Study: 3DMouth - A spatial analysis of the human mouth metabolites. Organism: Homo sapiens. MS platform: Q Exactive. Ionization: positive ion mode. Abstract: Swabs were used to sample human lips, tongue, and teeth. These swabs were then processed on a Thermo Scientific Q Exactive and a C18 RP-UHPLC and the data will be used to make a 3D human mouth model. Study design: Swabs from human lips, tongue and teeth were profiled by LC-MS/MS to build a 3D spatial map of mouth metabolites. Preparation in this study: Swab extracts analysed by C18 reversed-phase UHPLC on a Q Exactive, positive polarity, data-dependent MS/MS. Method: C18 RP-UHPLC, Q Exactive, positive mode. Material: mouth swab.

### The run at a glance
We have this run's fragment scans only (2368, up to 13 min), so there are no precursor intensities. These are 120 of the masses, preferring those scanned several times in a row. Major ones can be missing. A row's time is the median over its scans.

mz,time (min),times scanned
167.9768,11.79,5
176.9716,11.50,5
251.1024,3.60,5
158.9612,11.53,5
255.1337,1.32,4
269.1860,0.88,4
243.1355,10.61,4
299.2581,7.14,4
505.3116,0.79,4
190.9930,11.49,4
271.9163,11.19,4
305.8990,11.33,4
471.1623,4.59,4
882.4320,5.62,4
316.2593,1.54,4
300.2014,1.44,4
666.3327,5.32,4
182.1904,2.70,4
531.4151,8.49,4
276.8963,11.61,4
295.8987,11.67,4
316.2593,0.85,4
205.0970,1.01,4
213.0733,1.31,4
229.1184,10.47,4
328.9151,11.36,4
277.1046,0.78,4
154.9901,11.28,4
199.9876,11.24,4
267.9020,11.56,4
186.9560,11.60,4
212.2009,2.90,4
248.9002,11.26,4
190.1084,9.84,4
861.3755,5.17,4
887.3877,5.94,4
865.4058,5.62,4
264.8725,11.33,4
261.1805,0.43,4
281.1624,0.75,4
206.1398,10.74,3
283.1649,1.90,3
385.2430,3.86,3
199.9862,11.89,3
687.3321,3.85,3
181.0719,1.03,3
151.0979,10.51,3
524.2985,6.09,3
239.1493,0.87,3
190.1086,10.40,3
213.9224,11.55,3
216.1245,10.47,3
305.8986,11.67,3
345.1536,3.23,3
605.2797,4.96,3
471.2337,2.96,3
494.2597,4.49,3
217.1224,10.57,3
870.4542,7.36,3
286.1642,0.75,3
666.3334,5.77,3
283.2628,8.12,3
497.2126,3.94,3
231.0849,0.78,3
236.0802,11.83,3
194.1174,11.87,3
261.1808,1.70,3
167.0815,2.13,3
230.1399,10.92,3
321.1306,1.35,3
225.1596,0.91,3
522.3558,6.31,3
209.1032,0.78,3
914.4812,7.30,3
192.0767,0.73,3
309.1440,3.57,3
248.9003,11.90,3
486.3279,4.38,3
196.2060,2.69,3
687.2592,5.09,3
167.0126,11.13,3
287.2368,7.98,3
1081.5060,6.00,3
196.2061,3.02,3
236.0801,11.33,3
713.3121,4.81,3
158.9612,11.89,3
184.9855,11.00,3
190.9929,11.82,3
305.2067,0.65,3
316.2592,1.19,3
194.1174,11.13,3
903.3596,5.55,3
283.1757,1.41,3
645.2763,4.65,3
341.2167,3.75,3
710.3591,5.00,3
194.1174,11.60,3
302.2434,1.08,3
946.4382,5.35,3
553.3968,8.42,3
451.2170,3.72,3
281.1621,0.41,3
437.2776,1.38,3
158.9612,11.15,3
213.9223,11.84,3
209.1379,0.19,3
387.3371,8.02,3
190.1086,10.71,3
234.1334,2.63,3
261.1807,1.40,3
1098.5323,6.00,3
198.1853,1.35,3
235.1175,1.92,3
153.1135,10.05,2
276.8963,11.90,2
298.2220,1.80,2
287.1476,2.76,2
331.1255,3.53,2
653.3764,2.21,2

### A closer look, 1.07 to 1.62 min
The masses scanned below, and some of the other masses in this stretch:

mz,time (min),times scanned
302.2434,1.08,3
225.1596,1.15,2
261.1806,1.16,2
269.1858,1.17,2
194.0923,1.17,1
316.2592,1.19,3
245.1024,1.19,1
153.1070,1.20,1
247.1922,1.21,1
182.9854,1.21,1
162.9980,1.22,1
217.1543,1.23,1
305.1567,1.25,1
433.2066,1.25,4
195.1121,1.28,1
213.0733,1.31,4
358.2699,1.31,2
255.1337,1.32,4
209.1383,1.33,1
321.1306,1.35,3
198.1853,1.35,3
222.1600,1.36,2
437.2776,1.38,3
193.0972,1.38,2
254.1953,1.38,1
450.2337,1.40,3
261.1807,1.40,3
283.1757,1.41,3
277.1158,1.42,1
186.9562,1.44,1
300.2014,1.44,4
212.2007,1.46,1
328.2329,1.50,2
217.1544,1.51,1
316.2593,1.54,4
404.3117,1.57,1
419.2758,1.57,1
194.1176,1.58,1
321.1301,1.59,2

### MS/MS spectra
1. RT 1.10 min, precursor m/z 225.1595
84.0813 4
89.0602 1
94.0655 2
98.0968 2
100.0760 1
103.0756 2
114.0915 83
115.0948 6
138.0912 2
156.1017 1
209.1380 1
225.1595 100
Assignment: C12H21N2O2+; most likely C12H20N2O2 as [M+H]+. No structure assigned. Estimated probability 0.97.
Annotated peaks:
- 84.0813: C5H10N+
- 114.0915: C6H12NO+
- 225.1595: precursor

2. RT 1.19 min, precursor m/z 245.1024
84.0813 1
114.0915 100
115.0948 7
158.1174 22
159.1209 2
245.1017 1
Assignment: Tentative composition C10H14N4NaO2+. A better scan would help confirm this. Estimated probability 0.59.
Annotated peaks:
- 114.0915: C6H12NO+
- 245.1017: precursor

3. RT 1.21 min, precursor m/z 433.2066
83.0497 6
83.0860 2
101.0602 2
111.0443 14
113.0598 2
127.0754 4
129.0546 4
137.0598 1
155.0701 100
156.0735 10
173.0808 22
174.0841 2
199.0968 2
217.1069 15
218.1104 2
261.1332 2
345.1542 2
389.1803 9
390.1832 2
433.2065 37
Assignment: [M+H]+ of C20H32O10; best candidate, uncertain: 1,4,7,14,17,20-hexaoxacyclohexacosane-8,13,21,26-tetrone, O=C1CCCCC(=O)OCCOCCOC(=O)CCCCC(=O)OCCOCCO1. Estimated probability 0.67. Class: Carboxylic acids and derivatives.
Chance of each structure for C20H32O10 [M+H]+:
- 1,4,7,14,17,20-hexaoxacyclohexacosane-8,13,21,26-tetrone, O=C1CCCCC(=O)OCCOCCOC(=O)CCCCC(=O)OCCOCCO1 (0.67)
- not listed (0.33)
Annotated peaks:
- 83.0497: C5H7O+
- 111.0443: C6H7O2+
- 127.0754: C7H11O2+
- 129.0546: C6H9O3+
- 173.0808: C8H13O4+
- 217.1069: C10H17O5+
- 389.1803: C18H29O9+ (C2H4O lost)
- 433.2065: precursor

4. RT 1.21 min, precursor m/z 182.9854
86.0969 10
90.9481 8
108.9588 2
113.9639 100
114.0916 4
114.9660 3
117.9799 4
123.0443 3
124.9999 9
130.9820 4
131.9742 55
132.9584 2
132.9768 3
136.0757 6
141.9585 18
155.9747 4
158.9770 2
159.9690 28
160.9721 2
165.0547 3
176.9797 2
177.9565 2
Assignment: Reads as inorganic or metal-containing ion. Estimated probability 0.80.

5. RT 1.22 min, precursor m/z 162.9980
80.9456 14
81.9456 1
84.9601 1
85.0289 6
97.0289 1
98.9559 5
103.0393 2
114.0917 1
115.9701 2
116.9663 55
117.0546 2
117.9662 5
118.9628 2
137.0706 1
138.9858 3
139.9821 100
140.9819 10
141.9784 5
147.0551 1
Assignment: Reads as inorganic or metal-containing ion. Estimated probability 0.80.

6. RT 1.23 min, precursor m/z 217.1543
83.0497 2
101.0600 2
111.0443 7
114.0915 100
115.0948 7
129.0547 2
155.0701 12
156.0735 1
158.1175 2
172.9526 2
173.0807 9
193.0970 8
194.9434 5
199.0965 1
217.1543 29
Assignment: C10H21N2O3+; most likely C10H20N2O3 as [M+H]+. No structure assigned. Estimated probability 0.85.
Annotated peaks:
- 111.0443: C6H7O2+
- 114.0915: C6H12NO+
- 217.1543: precursor

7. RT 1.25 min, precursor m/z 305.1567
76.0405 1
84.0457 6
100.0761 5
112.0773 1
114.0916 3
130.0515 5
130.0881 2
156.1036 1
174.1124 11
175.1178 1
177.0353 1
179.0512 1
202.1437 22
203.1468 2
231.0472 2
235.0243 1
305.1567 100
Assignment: Tentative composition C12H26NaO7+. A better scan would help confirm this.

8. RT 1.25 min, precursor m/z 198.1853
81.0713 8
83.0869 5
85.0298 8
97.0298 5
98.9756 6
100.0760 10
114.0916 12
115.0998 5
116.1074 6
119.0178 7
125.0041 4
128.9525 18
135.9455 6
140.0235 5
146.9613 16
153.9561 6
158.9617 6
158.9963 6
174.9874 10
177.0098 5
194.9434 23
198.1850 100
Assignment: Tentative composition C12H24NO+.

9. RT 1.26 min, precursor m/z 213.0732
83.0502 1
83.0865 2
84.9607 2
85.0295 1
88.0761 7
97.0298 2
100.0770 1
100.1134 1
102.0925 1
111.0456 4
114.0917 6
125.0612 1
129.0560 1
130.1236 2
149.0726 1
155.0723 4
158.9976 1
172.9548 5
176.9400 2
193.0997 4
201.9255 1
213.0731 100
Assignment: Tentative composition C8H14NaO5+. A better scan would help confirm this.

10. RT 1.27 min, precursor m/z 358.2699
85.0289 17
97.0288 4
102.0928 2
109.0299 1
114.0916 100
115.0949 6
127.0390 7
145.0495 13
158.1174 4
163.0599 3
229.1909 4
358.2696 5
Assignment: Tentative formulas, best first: C18H36N3O4+, score 0.74. Top candidate: [M+H]+ of C18H35N3O4. Under C18H36N3O4+: fragment formulas: 158.1174 C8H16NO2+, 145.0495 C6H9O4+, 127.0390 C6H7O3+, 114.0916 C6H12NO+, 85.0289 C4H5O2+. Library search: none.

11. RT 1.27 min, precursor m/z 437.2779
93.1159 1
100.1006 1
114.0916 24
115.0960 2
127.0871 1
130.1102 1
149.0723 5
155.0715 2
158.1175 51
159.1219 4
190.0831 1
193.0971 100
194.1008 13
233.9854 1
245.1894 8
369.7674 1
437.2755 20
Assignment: Tentative composition C22H37N4O5+. Estimated probability 0.61.
Annotated peaks:
- 114.0916: C6H12NO+
- 149.0723: C8H9N2O+
- 158.1175: C8H16NO2+
- 193.0971: C10H13N2O2+
- 437.2755: precursor

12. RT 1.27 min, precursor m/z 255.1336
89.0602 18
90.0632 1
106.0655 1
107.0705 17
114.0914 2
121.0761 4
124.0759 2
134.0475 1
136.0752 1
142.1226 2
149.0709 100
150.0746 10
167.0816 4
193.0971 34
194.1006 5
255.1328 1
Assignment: Tentatively Cc1ccc(NC(=O)OCCOCCO)cc1N or a related isomer (C12H18N2O4, [M+H]+). Estimated probability 0.51. Class: Benzene and substituted derivatives.
Chance of each structure for C12H18N2O4 [M+H]+:
- Cc1ccc(NC(=O)OCCOCCO)cc1N (0.39)
- Cc1ccc(N)cc1NC(=O)OCCOCCO (0.21)
- Cc1c(N)cccc1NC(=O)OCCOCCO (0.15)
- not listed (0.25)
Annotated peaks:
- 89.0602: C4H9O2+
- 107.0705: C4H11O3+
- 121.0761: C7H9N2+
- 149.0709: C8H9N2O+
- 167.0816: C8H11N2O2+ (C4H8O2 lost)
- 193.0971: C10H13N2O2+ (C2H6O2 lost)
- 255.1328: precursor

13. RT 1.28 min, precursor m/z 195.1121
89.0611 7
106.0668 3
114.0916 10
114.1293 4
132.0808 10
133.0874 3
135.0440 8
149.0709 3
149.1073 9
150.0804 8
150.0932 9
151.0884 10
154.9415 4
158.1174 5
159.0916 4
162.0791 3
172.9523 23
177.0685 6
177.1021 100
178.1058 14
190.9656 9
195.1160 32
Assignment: Tentative composition C10H15N2O2+. This ion alone may not settle the call. Estimated probability 0.87.
Annotated peaks:
- 114.0916: C6H12NO+ (C4H3NO lost)
- 132.0808: C9H10N+ (CH5NO2 lost)
- 135.0440: C8H7O2+ (C2H8N2 lost)
- 149.1073: C9H13N2+ (CH2O2 lost)
- 159.0916: C10H11N2+ (2 H2O lost)
- 177.1021: C10H13N2O+ (H2O lost)

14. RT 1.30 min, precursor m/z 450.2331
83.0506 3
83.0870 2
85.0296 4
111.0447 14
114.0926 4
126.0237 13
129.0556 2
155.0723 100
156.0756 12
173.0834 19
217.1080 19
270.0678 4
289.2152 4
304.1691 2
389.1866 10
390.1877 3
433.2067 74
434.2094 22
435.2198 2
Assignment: Composition C20H36NO10+; not identified further.

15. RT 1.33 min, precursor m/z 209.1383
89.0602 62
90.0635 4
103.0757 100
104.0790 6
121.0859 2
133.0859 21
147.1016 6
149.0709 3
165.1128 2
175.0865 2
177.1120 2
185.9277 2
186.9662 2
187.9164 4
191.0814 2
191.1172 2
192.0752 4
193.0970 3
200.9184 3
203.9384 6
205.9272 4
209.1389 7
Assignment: Likely COCCOCCOCCOCCO (C9H20O5, [M+H]+). Estimated probability 0.74. Class: Organooxygen compounds.
Chance of each structure for C9H20O5 [M+H]+:
- COCCOCCOCCOCCO (0.74)
- not listed (0.26)
Annotated peaks:
- 89.0602: C4H9O2+
- 103.0757: C5H11O2+ (piece *CCOCCOC)
- 133.0859: C6H13O3+ (C3H8O2 lost)
- 147.1016: C7H15O3+ (piece *CCOCCOCCOC)
- 209.1389: precursor

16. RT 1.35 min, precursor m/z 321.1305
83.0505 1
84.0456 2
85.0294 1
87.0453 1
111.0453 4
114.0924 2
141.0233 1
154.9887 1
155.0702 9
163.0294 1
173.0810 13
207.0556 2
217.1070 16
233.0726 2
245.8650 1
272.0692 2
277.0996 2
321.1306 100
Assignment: Low-mass fragments fit 114.0924 C6H12NO+, 85.0294 C4H5O2+. Formula: undetermined. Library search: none.

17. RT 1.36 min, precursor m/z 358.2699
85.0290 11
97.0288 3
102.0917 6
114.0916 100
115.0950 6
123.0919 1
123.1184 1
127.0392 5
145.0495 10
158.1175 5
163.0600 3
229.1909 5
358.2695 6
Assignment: Tentative formulas, best first: C18H36N3O4+, score 0.73. Top candidate: [M+H]+ of C18H35N3O4. Under C18H36N3O4+: peaks explained: 229.1909 C12H25N2O2+, 158.1175 C8H16NO2+, 145.0495 C6H9O4+, 127.0392 C6H7O3+, 114.0916 C6H12NO+, 102.0917 C5H12NO+, 85.0290 C4H5O2+. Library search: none.

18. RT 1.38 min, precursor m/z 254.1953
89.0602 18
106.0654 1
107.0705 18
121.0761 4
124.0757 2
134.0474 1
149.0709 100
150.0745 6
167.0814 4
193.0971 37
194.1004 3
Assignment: Tentative composition C11H28NO5+. A better scan would help confirm this. Much of the strong signal is not assigned to this ion.

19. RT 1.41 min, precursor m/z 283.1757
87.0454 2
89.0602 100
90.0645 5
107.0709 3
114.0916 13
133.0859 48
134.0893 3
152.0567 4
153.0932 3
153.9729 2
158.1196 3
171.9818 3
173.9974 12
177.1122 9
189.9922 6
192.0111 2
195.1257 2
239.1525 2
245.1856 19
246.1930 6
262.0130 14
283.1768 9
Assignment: Tentatively Hexaethylene glycol, OCCOCCOCCOCCOCCOCCO or a related isomer (C12H26O7, [M+H]+). Estimated probability 0.60.
Chance of each structure for C12H26O7 [M+H]+:
- Hexaethylene glycol, OCCOCCOCCOCCOCCOCCO (0.41)
- not listed (0.59)
Annotated peaks:
- 89.0602: C4H9O2+
- 133.0859: C6H13O3+
- 177.1122: C8H17O4+
- 283.1768: precursor

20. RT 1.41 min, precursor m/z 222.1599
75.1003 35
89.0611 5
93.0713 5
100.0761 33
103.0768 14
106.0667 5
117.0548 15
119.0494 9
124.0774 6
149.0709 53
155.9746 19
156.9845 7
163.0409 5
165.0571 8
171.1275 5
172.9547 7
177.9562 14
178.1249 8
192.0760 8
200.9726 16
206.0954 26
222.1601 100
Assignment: C12H20N3O+; most likely C12H19N3O as [M+H]+. No structure assigned.

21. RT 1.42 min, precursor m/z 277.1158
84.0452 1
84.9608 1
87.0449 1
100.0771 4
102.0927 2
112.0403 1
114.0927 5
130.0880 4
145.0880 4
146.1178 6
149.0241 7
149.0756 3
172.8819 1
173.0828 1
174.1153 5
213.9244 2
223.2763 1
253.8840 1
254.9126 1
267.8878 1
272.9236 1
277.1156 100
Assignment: Composition C12H18N2NaO4+; not identified further. This ion alone may not settle the call.

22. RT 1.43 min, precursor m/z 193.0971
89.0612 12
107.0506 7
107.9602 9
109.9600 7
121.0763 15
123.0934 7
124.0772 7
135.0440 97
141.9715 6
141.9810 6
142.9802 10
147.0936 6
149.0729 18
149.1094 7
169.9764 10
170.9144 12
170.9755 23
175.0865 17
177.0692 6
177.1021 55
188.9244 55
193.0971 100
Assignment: Tentative composition C10H13N2O2+. This spectrum alone may not be enough to confirm it.

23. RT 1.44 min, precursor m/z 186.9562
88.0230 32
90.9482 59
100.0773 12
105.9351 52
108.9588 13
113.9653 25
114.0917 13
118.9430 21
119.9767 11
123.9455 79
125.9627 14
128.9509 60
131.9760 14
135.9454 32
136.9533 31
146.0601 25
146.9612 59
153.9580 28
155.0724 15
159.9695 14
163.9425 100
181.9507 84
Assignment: Reads as inorganic or metal-containing ion. Estimated probability 0.80.

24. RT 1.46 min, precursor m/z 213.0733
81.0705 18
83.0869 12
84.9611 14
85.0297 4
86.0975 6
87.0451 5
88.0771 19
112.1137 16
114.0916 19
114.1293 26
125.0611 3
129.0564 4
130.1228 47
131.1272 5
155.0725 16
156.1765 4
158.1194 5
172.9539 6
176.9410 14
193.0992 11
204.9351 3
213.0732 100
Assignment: Low-mass fragments fit 87.0451 C4H7O2+, 81.0705 C6H9+. Formula: undetermined. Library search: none.

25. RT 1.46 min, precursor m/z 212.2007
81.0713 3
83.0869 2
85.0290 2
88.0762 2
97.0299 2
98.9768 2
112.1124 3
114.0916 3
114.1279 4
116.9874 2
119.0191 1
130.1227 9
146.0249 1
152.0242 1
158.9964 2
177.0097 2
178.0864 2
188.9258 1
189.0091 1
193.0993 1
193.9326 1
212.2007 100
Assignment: C13H26NO+; most likely C13H25NO as [M+H]+. No structure assigned.

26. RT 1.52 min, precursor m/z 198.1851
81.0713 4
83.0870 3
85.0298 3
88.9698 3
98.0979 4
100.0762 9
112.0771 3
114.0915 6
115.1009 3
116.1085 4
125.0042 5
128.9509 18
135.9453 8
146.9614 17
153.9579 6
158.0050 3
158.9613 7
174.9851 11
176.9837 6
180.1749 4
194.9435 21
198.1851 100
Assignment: Tentative composition C12H24NO+. A better scan would help confirm this.

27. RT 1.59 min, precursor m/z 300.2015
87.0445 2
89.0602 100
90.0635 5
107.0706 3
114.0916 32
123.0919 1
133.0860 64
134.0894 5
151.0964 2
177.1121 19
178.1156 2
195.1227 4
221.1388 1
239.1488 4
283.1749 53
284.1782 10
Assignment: Appears at about the same time as scan 19, and the two masses fit one molecule, C12H26O7, as [M+H]+ there and [M+NH4]+ here. The ion is then C12H30NO7+.
Annotated peaks:
- 89.0602: C4H9O2+
- 133.0860: C6H13O3+
- 195.1227: C8H19O5+
- 283.1749: C12H27O7+ (NH3 lost)

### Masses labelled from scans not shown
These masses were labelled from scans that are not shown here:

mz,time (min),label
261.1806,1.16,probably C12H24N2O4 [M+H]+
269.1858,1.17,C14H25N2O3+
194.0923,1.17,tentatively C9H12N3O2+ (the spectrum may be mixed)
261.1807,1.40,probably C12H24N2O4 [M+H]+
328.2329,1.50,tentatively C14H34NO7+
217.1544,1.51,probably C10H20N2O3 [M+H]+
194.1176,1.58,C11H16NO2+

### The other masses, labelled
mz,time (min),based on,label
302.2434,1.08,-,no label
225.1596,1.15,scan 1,probably C12H20N2O2 [M+H]+
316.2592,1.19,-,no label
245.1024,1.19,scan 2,tentatively C10H14N4NaO2+
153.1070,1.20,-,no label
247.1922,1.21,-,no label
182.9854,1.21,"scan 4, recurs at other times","probably an inorganic or metal-containing ion (perhaps background, or a peak's tail)"
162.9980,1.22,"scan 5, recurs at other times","probably an inorganic or metal-containing ion (perhaps background, or a peak's tail)"
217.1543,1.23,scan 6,probably C10H20N2O3 [M+H]+
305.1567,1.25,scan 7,tentatively C12H26NaO7+
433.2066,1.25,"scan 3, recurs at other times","tentatively 1,4,7,14,17,20-hexaoxacyclohexacosane-8,13,21,26-tetrone, C20H32O10 [M+H]+, usually a lab contaminant (perhaps background, or a peak's tail)"
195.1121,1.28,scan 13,tentatively C10H15N2O2+
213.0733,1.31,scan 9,tentatively C8H14NaO5+
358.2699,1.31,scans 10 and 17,no label
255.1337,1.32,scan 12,"tentatively Cc1ccc(NC(=O)OCCOCCO)cc1N or an isomer, C12H18N2O4 [M+H]+"
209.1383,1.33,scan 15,"likely COCCOCCOCCOCCO, C9H20O5 [M+H]+, usually a lab contaminant"
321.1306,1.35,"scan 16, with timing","probably [M+K]+ of the molecule that gives 283.1757 (tentatively Hexaethylene glycol or an isomer), usually a lab contaminant"
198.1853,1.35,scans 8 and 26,tentatively C12H24NO+
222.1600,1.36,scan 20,probably C12H19N3O [M+H]+
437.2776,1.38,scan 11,tentatively C22H37N4O5+
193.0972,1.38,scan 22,tentatively C10H13N2O2+
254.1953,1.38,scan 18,tentatively C11H28NO5+ (the spectrum may be mixed)
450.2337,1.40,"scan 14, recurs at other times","probably C20H36NO10+ (perhaps background, or a peak's tail)"
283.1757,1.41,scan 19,"tentatively Hexaethylene glycol or an isomer, C12H26O7 [M+H]+, usually a lab contaminant"
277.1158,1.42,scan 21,probably C12H18N2NaO4+
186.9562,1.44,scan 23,probably an inorganic or metal-containing ion
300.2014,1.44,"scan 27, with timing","probably [M+NH4]+ of the molecule that gives 283.1757 (tentatively Hexaethylene glycol or an isomer), usually a lab contaminant"
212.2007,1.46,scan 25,probably C13H25NO [M+H]+
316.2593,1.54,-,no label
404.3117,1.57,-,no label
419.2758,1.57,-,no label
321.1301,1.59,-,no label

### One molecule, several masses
- At 1.41 min, 3 masses probably come from one molecule, tentatively Hexaethylene glycol or an isomer (C12H26O7), usually a lab contaminant: 283.1757 [M+H]+, 300.2014 [M+NH4]+ and 321.1306 [M+K]+.